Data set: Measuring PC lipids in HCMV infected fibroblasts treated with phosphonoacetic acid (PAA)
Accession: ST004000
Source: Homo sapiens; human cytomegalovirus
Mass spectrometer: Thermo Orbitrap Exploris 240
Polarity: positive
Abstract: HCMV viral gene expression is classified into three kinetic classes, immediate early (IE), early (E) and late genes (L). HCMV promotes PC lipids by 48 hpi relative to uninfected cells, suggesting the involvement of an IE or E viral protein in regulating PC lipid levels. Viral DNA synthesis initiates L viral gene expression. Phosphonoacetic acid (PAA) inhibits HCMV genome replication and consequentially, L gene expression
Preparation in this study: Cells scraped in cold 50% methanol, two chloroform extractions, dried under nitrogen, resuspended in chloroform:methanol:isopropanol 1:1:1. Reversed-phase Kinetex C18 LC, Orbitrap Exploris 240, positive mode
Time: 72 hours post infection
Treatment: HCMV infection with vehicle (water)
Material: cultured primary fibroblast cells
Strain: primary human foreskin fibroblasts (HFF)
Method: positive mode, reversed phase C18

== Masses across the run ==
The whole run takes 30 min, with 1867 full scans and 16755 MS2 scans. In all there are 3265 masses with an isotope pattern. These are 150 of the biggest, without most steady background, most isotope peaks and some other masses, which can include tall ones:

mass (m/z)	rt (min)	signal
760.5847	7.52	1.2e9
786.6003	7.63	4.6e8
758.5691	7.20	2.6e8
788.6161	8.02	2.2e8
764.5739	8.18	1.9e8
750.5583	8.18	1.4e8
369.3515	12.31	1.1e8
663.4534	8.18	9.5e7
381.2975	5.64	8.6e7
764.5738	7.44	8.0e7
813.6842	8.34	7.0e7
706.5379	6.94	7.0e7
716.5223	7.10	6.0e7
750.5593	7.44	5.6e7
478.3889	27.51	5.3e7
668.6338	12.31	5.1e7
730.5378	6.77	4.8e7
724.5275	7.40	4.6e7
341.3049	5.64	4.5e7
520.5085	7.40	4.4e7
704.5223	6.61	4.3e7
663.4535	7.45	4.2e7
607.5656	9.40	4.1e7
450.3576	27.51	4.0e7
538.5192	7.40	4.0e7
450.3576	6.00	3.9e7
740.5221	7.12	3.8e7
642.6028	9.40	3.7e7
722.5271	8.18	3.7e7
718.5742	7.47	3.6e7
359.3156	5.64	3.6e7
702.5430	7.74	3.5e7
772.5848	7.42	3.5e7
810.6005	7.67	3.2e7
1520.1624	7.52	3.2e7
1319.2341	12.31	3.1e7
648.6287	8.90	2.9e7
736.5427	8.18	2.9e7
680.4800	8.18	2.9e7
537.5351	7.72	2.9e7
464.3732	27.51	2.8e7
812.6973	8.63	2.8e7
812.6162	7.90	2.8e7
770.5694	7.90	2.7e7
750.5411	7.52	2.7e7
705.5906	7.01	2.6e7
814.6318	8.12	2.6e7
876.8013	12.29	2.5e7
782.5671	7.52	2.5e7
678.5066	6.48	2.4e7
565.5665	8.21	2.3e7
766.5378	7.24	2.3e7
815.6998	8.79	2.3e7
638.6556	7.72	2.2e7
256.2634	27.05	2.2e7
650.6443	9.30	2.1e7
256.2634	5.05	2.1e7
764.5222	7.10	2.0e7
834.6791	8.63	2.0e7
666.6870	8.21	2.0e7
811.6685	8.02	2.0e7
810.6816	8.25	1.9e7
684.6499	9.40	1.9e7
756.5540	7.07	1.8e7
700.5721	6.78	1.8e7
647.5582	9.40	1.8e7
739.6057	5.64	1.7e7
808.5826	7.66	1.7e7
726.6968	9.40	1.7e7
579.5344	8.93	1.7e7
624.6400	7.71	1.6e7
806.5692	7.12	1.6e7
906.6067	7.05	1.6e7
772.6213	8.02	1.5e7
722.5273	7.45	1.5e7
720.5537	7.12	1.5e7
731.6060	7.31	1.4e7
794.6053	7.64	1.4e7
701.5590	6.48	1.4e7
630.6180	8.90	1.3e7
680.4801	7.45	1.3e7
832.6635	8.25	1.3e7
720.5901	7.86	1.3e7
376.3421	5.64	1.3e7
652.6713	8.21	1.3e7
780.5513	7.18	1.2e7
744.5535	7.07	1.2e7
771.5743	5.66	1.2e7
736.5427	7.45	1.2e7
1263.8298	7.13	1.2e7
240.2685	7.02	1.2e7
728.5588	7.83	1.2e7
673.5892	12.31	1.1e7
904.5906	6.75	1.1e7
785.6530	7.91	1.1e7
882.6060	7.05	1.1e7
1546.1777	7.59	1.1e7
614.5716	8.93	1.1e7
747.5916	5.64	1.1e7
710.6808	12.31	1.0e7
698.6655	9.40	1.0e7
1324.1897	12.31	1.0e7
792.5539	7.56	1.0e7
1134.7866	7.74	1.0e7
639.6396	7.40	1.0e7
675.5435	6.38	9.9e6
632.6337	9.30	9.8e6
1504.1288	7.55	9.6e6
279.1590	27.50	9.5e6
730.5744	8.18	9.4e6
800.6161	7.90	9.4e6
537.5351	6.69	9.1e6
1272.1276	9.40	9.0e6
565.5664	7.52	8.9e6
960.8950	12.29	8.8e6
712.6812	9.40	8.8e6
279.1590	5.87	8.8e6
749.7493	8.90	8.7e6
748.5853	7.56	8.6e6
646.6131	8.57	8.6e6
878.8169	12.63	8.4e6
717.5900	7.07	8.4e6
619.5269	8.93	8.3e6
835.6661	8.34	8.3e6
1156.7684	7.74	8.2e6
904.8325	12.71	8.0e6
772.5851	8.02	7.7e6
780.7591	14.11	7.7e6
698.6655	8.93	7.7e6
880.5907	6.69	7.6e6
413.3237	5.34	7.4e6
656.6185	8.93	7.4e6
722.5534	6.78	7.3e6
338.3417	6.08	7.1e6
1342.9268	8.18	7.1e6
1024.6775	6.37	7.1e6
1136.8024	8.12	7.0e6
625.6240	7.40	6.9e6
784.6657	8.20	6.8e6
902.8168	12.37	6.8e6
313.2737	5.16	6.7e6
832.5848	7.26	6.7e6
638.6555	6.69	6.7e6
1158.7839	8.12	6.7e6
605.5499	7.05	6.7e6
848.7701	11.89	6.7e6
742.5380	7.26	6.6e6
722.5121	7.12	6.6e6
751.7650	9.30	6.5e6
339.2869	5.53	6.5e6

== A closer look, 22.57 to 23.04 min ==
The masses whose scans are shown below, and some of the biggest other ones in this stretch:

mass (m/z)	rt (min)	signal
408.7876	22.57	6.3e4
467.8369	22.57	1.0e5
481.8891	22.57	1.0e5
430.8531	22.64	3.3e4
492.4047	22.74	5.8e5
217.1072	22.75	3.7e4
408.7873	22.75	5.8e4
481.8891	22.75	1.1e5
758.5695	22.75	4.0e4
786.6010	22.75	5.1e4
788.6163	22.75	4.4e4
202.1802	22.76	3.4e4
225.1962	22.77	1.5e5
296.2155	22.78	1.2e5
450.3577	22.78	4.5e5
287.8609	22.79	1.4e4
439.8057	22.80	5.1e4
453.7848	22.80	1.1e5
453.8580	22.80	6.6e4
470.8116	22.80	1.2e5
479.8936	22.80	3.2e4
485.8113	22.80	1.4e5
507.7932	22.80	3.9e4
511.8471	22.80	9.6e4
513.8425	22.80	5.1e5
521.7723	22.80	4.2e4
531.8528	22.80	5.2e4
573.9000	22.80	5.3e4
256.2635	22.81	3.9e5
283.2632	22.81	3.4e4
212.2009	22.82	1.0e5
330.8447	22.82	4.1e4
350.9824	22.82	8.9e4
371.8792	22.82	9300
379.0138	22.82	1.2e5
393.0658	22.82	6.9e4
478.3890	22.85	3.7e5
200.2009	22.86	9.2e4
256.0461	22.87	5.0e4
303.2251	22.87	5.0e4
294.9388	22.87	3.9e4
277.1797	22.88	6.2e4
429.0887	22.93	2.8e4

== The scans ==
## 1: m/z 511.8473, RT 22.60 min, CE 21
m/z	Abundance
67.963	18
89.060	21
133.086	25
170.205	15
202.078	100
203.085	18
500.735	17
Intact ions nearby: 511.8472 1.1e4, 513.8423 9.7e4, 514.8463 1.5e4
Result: Unknown.

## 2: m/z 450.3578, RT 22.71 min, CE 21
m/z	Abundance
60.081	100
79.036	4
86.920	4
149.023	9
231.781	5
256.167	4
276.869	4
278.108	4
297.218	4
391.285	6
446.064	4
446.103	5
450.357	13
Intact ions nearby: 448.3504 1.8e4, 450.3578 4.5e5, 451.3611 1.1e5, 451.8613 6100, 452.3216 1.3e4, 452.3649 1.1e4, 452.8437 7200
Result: Ion formula C27H48NO4+; adduct and structure open.
Peak formulas, by exact mass:
60.081: C3H10N+
149.023: C8H5O3+
391.285: C24H39O4+ (C3H9N lost)
450.357: C27H48NO4+ (precursor)

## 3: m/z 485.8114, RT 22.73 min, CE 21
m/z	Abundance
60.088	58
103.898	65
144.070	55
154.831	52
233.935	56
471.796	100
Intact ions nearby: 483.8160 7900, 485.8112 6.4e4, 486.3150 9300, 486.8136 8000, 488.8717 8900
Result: Likely inorganic or metal-containing ion.

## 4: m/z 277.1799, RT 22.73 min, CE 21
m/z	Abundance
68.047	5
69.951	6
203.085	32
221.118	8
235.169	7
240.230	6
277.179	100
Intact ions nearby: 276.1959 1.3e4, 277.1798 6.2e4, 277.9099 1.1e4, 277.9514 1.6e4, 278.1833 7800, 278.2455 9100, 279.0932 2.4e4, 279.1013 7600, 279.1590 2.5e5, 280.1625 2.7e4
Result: Best ion formula, uncertain: C17H25O3+.

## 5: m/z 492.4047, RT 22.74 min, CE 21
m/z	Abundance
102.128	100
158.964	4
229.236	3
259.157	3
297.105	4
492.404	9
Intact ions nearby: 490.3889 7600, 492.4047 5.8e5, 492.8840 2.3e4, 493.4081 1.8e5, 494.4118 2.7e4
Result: Tentatively CCCCCCNC(=O)CCC(C)C1CCC2C3C(O)CC4CC(O)CCC4(C)C3CC(O)C12C or a related isomer (C30H53NO4, [M+H]+). This scan alone may not settle the call.
Structure candidates for C30H53NO4 [M+H]+, most likely first:
CCCCCCNC(=O)CCC(C)C1CCC2C3C(O)CC4CC(O)CCC4(C)C3CC(O)C12C, p=36%
CCCCCCNC(=O)CCC(C)C1CCC2C3C(O)C(O)C4CC(O)CCC4(C)C3CCC12C (in silico), p=5%
something else, p=59%
Peak formulas, by exact mass:
102.128: C6H16N+
492.404: C30H54NO4+ (precursor)

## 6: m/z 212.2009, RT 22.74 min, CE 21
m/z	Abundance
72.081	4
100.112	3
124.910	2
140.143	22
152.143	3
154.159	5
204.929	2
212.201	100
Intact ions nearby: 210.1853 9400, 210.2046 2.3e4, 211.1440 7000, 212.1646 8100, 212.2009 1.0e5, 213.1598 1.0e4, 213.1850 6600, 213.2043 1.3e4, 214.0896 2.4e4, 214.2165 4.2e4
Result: Ion formula C13H26NO+; adduct and structure open.
Peak formulas, by exact mass:
72.081: C4H10N+ (C9H16O lost)
100.112: C6H14N+ (C7H12O lost)
140.143: C9H18N+ (C4H8O lost)
152.143: C10H18N+ (C3H8O lost)
154.159: C10H20N+ (C3H6O lost)
212.201: C13H26NO+ (precursor)

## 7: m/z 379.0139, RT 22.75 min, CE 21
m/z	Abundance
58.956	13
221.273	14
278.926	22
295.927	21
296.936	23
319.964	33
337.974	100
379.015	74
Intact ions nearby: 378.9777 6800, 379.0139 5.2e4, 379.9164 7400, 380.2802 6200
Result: Likely inorganic or metal-containing ion.

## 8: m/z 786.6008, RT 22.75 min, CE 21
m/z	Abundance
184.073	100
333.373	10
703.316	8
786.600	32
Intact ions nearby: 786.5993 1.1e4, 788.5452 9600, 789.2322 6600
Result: Ion formula C44H85NO8P+; adduct and structure open. Class: Glycerophospholipids.
Peak formulas, by exact mass:
184.073: C5H15NO4P+
786.600: C44H85NO8P+ (precursor)

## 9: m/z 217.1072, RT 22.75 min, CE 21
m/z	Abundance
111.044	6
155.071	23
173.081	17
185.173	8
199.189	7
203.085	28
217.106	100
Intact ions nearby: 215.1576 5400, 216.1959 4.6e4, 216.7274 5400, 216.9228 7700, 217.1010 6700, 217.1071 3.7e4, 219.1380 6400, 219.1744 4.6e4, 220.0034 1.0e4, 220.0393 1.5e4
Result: Best ion formula, uncertain: C10H17O5+. This spectrum alone may not be enough to confirm it.
Structure candidates, most likely first:
bis(2-hydroxyethyl) hexanedioate, O=C(CCCCC(=O)OCCO)OCCO as [M+H-H2O]+, p=10%
Lactone G (AA-DEG), O=C1CCCCC(=O)OCCOCCO1 as [M+H]+, p=10%
6-[2-(2-hydroxyethoxy)ethoxy]-6-oxohexanoic acid, O=C(O)CCCCC(=O)OCCOCCO as [M+H-H2O]+, p=7%
something else, p=73%
Peak formulas, by exact mass:
111.044: C6H7O2+ (C4H10O3 lost)
155.071: C8H11O3+ (C2H6O2 lost)
173.081: C8H13O4+ (C2H4O lost)
217.106: C10H17O5+ (precursor)

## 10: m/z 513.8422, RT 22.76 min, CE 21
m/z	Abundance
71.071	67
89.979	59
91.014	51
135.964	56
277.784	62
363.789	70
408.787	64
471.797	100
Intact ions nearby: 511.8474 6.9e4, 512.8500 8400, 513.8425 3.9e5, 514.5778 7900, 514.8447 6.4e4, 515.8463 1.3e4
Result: Likely inorganic or metal-containing ion.

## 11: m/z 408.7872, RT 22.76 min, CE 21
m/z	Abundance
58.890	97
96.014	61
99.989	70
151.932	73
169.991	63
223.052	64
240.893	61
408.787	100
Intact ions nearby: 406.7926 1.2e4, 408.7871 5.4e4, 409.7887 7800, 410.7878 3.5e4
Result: Likely inorganic or metal-containing ion. This scan alone may not settle the call.

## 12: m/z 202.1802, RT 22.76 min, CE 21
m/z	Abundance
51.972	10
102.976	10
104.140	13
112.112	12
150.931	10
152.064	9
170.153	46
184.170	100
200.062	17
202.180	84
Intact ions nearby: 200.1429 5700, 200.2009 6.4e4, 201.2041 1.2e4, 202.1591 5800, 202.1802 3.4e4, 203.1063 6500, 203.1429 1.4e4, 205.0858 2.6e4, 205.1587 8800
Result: C11H24NO2+; most likely C11H23NO2 as [M+H]+. No structure assigned.
Structure candidates for C11H23NO2 [M+H]+, most likely first:
11-aminoundecanoicacid, NCCCCCCCCCCC(=O)O, p=11%
something else, p=89%
Peak formulas, by exact mass:
112.112: C7H14N+ (C4H10O2 lost)
170.153: C10H20NO+ (CH4O lost)
184.170: C11H22NO+ (H2O lost)
202.180: C11H24NO2+ (precursor)

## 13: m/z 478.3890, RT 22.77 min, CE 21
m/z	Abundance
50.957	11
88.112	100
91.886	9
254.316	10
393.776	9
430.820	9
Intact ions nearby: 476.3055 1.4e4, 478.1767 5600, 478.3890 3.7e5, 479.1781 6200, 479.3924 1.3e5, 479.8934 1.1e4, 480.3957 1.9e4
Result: Best ion formula, uncertain: C29H52NO4+. Class: Steroids and steroid derivatives.
Peak formulas, by exact mass:
88.112: C5H14N+

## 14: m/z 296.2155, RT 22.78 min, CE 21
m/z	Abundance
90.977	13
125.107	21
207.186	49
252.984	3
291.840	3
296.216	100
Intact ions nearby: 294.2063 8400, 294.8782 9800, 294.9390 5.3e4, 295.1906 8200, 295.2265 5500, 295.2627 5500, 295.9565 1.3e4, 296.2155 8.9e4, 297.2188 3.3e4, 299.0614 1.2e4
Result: Tentative formulas, best first: C16H30N3S+ 0.56. If right, neutral C16H29N3S, [M+H]+. Under C16H30N3S+: fragment formulas: 207.186 C13H23N2+, 125.107 C7H13N2+.

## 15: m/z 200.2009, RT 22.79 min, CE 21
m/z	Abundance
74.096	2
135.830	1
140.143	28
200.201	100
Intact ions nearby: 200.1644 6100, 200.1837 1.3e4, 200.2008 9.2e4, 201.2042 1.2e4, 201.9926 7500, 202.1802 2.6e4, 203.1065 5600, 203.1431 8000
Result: Ion formula C12H26NO+; adduct and structure open.
Peak formulas, by exact mass:
74.096: C4H12N+ (C8H14O lost)
140.143: C9H18N+ (C3H8O lost)
200.201: C12H26NO+ (precursor)

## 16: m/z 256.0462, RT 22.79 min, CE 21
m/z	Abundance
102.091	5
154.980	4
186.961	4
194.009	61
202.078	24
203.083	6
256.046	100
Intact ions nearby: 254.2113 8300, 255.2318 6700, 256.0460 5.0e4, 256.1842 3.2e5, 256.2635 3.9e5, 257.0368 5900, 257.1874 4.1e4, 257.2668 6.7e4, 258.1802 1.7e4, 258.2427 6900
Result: Ion formula C11H14NO2S2+; adduct and structure open. This scan alone may not settle the call. The spectrum may be mixed.
Peak formulas, by exact mass:
194.009: C9H8NS2+ (C2H6O2 lost)
256.046: C11H14NO2S2+ (precursor)

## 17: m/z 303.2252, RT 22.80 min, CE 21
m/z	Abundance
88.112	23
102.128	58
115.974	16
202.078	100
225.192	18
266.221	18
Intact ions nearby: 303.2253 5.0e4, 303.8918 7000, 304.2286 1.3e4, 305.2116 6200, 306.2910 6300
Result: No annotation.

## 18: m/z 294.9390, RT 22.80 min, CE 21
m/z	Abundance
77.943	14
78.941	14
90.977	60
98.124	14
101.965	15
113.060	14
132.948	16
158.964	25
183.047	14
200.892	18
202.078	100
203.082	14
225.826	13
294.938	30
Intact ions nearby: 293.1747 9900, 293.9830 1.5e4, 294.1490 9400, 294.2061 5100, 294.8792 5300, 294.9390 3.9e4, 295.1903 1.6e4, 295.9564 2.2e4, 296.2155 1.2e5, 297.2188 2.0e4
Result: Likely salt cluster ion.

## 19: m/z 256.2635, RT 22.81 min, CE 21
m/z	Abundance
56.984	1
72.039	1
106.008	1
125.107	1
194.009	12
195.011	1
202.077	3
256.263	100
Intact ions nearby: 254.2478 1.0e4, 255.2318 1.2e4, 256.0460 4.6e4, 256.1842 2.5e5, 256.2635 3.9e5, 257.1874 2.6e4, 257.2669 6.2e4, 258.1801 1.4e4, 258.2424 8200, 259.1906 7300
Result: Best ion formula, uncertain: C16H34NO+. This ion alone may not settle the call.

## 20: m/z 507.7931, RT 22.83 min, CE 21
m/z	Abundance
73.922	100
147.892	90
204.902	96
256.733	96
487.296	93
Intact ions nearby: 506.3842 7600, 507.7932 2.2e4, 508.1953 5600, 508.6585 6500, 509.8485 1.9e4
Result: Likely inorganic or metal-containing ion.

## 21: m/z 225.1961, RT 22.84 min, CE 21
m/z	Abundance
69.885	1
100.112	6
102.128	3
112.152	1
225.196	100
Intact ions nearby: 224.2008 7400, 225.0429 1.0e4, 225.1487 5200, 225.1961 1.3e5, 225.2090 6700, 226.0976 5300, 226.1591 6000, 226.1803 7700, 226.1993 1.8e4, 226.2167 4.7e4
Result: Ion formula C13H25N2O+; adduct and structure open.
Structure candidates for C13H24N2O [M+H]+, most likely first:
Dicyclohexylurea, O=C(NC1CCCCC1)NC1CCCCC1, p=36%
something else, p=64%
Peak formulas, by exact mass:
100.112: C6H14N+ (C7H11NO lost)
102.128: C6H16N+ (C7H9NO lost)
225.196: C13H25N2O+ (precursor)

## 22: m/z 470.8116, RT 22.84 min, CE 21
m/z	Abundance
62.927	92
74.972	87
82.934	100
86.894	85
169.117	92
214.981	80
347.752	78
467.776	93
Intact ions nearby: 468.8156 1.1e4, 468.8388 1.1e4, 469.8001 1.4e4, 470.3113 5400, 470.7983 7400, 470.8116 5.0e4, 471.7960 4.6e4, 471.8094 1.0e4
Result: Likely inorganic or metal-containing ion.

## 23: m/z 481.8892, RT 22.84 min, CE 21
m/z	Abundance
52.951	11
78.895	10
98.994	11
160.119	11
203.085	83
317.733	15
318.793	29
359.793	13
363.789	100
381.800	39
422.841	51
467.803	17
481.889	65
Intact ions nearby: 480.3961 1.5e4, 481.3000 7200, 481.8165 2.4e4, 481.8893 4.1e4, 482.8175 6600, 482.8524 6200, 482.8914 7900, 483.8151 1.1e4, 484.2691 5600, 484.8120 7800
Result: Likely inorganic or metal-containing ion.

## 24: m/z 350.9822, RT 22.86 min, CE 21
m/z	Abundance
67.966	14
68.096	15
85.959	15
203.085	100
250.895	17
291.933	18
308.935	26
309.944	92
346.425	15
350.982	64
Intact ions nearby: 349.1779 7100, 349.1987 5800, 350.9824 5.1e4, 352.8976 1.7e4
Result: Likely inorganic or metal-containing ion.

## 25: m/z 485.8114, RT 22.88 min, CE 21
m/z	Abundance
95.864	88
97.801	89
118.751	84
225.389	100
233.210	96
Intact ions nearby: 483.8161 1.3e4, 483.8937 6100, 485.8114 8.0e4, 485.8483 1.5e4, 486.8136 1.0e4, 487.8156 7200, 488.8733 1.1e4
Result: Likely inorganic or metal-containing ion. This scan alone may not settle the call.

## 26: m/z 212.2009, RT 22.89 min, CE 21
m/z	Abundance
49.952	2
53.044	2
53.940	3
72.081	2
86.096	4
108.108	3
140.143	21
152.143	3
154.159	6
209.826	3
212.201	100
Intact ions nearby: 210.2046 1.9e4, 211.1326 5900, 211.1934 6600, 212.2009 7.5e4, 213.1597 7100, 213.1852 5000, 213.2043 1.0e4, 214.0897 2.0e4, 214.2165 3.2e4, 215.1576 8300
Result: Ion formula C13H26NO+; adduct and structure open.
Peak formulas, by exact mass:
72.081: C4H10N+ (C9H16O lost)
86.096: C5H12N+ (C8H14O lost)
140.143: C9H18N+ (C4H8O lost)
152.143: C10H18N+ (C3H8O lost)
154.159: C10H20N+ (C3H6O lost)
212.201: C13H26NO+ (precursor)

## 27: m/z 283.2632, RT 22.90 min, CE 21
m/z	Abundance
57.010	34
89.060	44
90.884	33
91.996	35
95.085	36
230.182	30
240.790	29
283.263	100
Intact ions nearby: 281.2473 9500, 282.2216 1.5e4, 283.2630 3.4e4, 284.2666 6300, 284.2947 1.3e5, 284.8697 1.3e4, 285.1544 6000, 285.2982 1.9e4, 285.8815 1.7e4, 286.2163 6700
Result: Ion formula C18H35O2+; adduct and structure open.

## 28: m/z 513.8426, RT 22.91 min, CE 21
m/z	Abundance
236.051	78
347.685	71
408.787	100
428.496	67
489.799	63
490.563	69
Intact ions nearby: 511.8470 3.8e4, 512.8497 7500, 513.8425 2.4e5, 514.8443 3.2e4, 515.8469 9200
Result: Likely inorganic or metal-containing ion.

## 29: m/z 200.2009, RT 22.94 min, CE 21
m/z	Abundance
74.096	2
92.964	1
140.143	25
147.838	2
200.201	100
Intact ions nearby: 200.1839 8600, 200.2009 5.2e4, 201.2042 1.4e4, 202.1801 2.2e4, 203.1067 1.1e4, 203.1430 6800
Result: Ion formula C12H26NO+; adduct and structure open.
Peak formulas, by exact mass:
74.096: C4H12N+ (C8H14O lost)
140.143: C9H18N+ (C3H8O lost)
200.201: C12H26NO+ (precursor)

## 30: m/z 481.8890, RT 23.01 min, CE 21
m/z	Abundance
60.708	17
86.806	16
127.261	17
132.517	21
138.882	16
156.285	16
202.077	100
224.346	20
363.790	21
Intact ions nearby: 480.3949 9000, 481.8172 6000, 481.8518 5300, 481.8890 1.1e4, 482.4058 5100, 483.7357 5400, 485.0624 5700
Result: Likely inorganic or metal-containing ion. This scan alone may not settle the call. The spectrum may be mixed.

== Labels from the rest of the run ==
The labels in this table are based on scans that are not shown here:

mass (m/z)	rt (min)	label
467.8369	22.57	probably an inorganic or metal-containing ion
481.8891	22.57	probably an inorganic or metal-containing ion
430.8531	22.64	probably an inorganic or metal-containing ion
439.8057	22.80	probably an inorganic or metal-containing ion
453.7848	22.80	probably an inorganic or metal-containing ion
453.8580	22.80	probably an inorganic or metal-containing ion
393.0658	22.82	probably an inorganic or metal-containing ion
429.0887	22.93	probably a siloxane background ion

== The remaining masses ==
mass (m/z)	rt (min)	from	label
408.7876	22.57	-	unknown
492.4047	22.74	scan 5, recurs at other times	tentatively CCCCCCNC(=O)CCC(C)C1CCC2C3C(O)CC4CC(O)CCC4(C)C3CC(O)C12C or an isomer, C30H53NO4 [M+H]+ (perhaps background, or a peak's tail)
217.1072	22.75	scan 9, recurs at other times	tentatively C10H17O5+ (perhaps background, or a peak's tail)
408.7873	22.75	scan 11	probably an inorganic or metal-containing ion
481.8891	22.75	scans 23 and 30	probably an inorganic or metal-containing ion
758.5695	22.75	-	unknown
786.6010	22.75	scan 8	C44H85NO8P+
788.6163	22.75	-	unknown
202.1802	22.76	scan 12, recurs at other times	probably C11H23NO2 [M+H]+ (perhaps background, or a peak's tail)
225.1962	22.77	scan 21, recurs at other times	C13H25N2O+ (perhaps background, or a peak's tail)
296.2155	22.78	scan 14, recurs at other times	unknown (perhaps background, or a peak's tail)
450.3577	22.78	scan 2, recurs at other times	C27H48NO4+ (perhaps background, or a peak's tail)
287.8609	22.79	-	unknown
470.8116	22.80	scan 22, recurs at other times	probably an inorganic or metal-containing ion (perhaps background, or a peak's tail)
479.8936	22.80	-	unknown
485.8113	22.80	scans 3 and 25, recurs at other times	probably an inorganic or metal-containing ion (perhaps background, or a peak's tail)
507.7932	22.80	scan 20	probably an inorganic or metal-containing ion
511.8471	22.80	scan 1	unknown
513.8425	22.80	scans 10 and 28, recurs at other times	probably an inorganic or metal-containing ion (perhaps background, or a peak's tail)
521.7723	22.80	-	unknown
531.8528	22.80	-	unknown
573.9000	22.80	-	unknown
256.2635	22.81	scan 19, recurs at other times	tentatively C16H34NO+ (perhaps background, or a peak's tail)
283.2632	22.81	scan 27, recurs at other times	probably C18H35O2+ (perhaps background, or a peak's tail)
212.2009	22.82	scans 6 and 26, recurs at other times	C13H26NO+ (perhaps background, or a peak's tail)
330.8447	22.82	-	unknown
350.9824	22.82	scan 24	probably an inorganic or metal-containing ion
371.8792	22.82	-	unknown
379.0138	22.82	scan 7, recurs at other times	probably an inorganic or metal-containing ion (perhaps background, or a peak's tail)
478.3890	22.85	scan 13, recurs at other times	tentatively C29H52NO4+ (perhaps background, or a peak's tail)
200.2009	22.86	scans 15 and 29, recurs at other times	C12H26NO+ (perhaps background, or a peak's tail)
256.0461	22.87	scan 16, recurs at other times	probably C11H14NO2S2+ (the spectrum may be mixed) (perhaps background, or a peak's tail)
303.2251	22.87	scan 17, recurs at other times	unknown (perhaps background, or a peak's tail)
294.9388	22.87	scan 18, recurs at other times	probably a salt cluster ion (perhaps background, or a peak's tail)
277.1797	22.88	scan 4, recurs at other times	tentatively C17H25O3+ (perhaps background, or a peak's tail)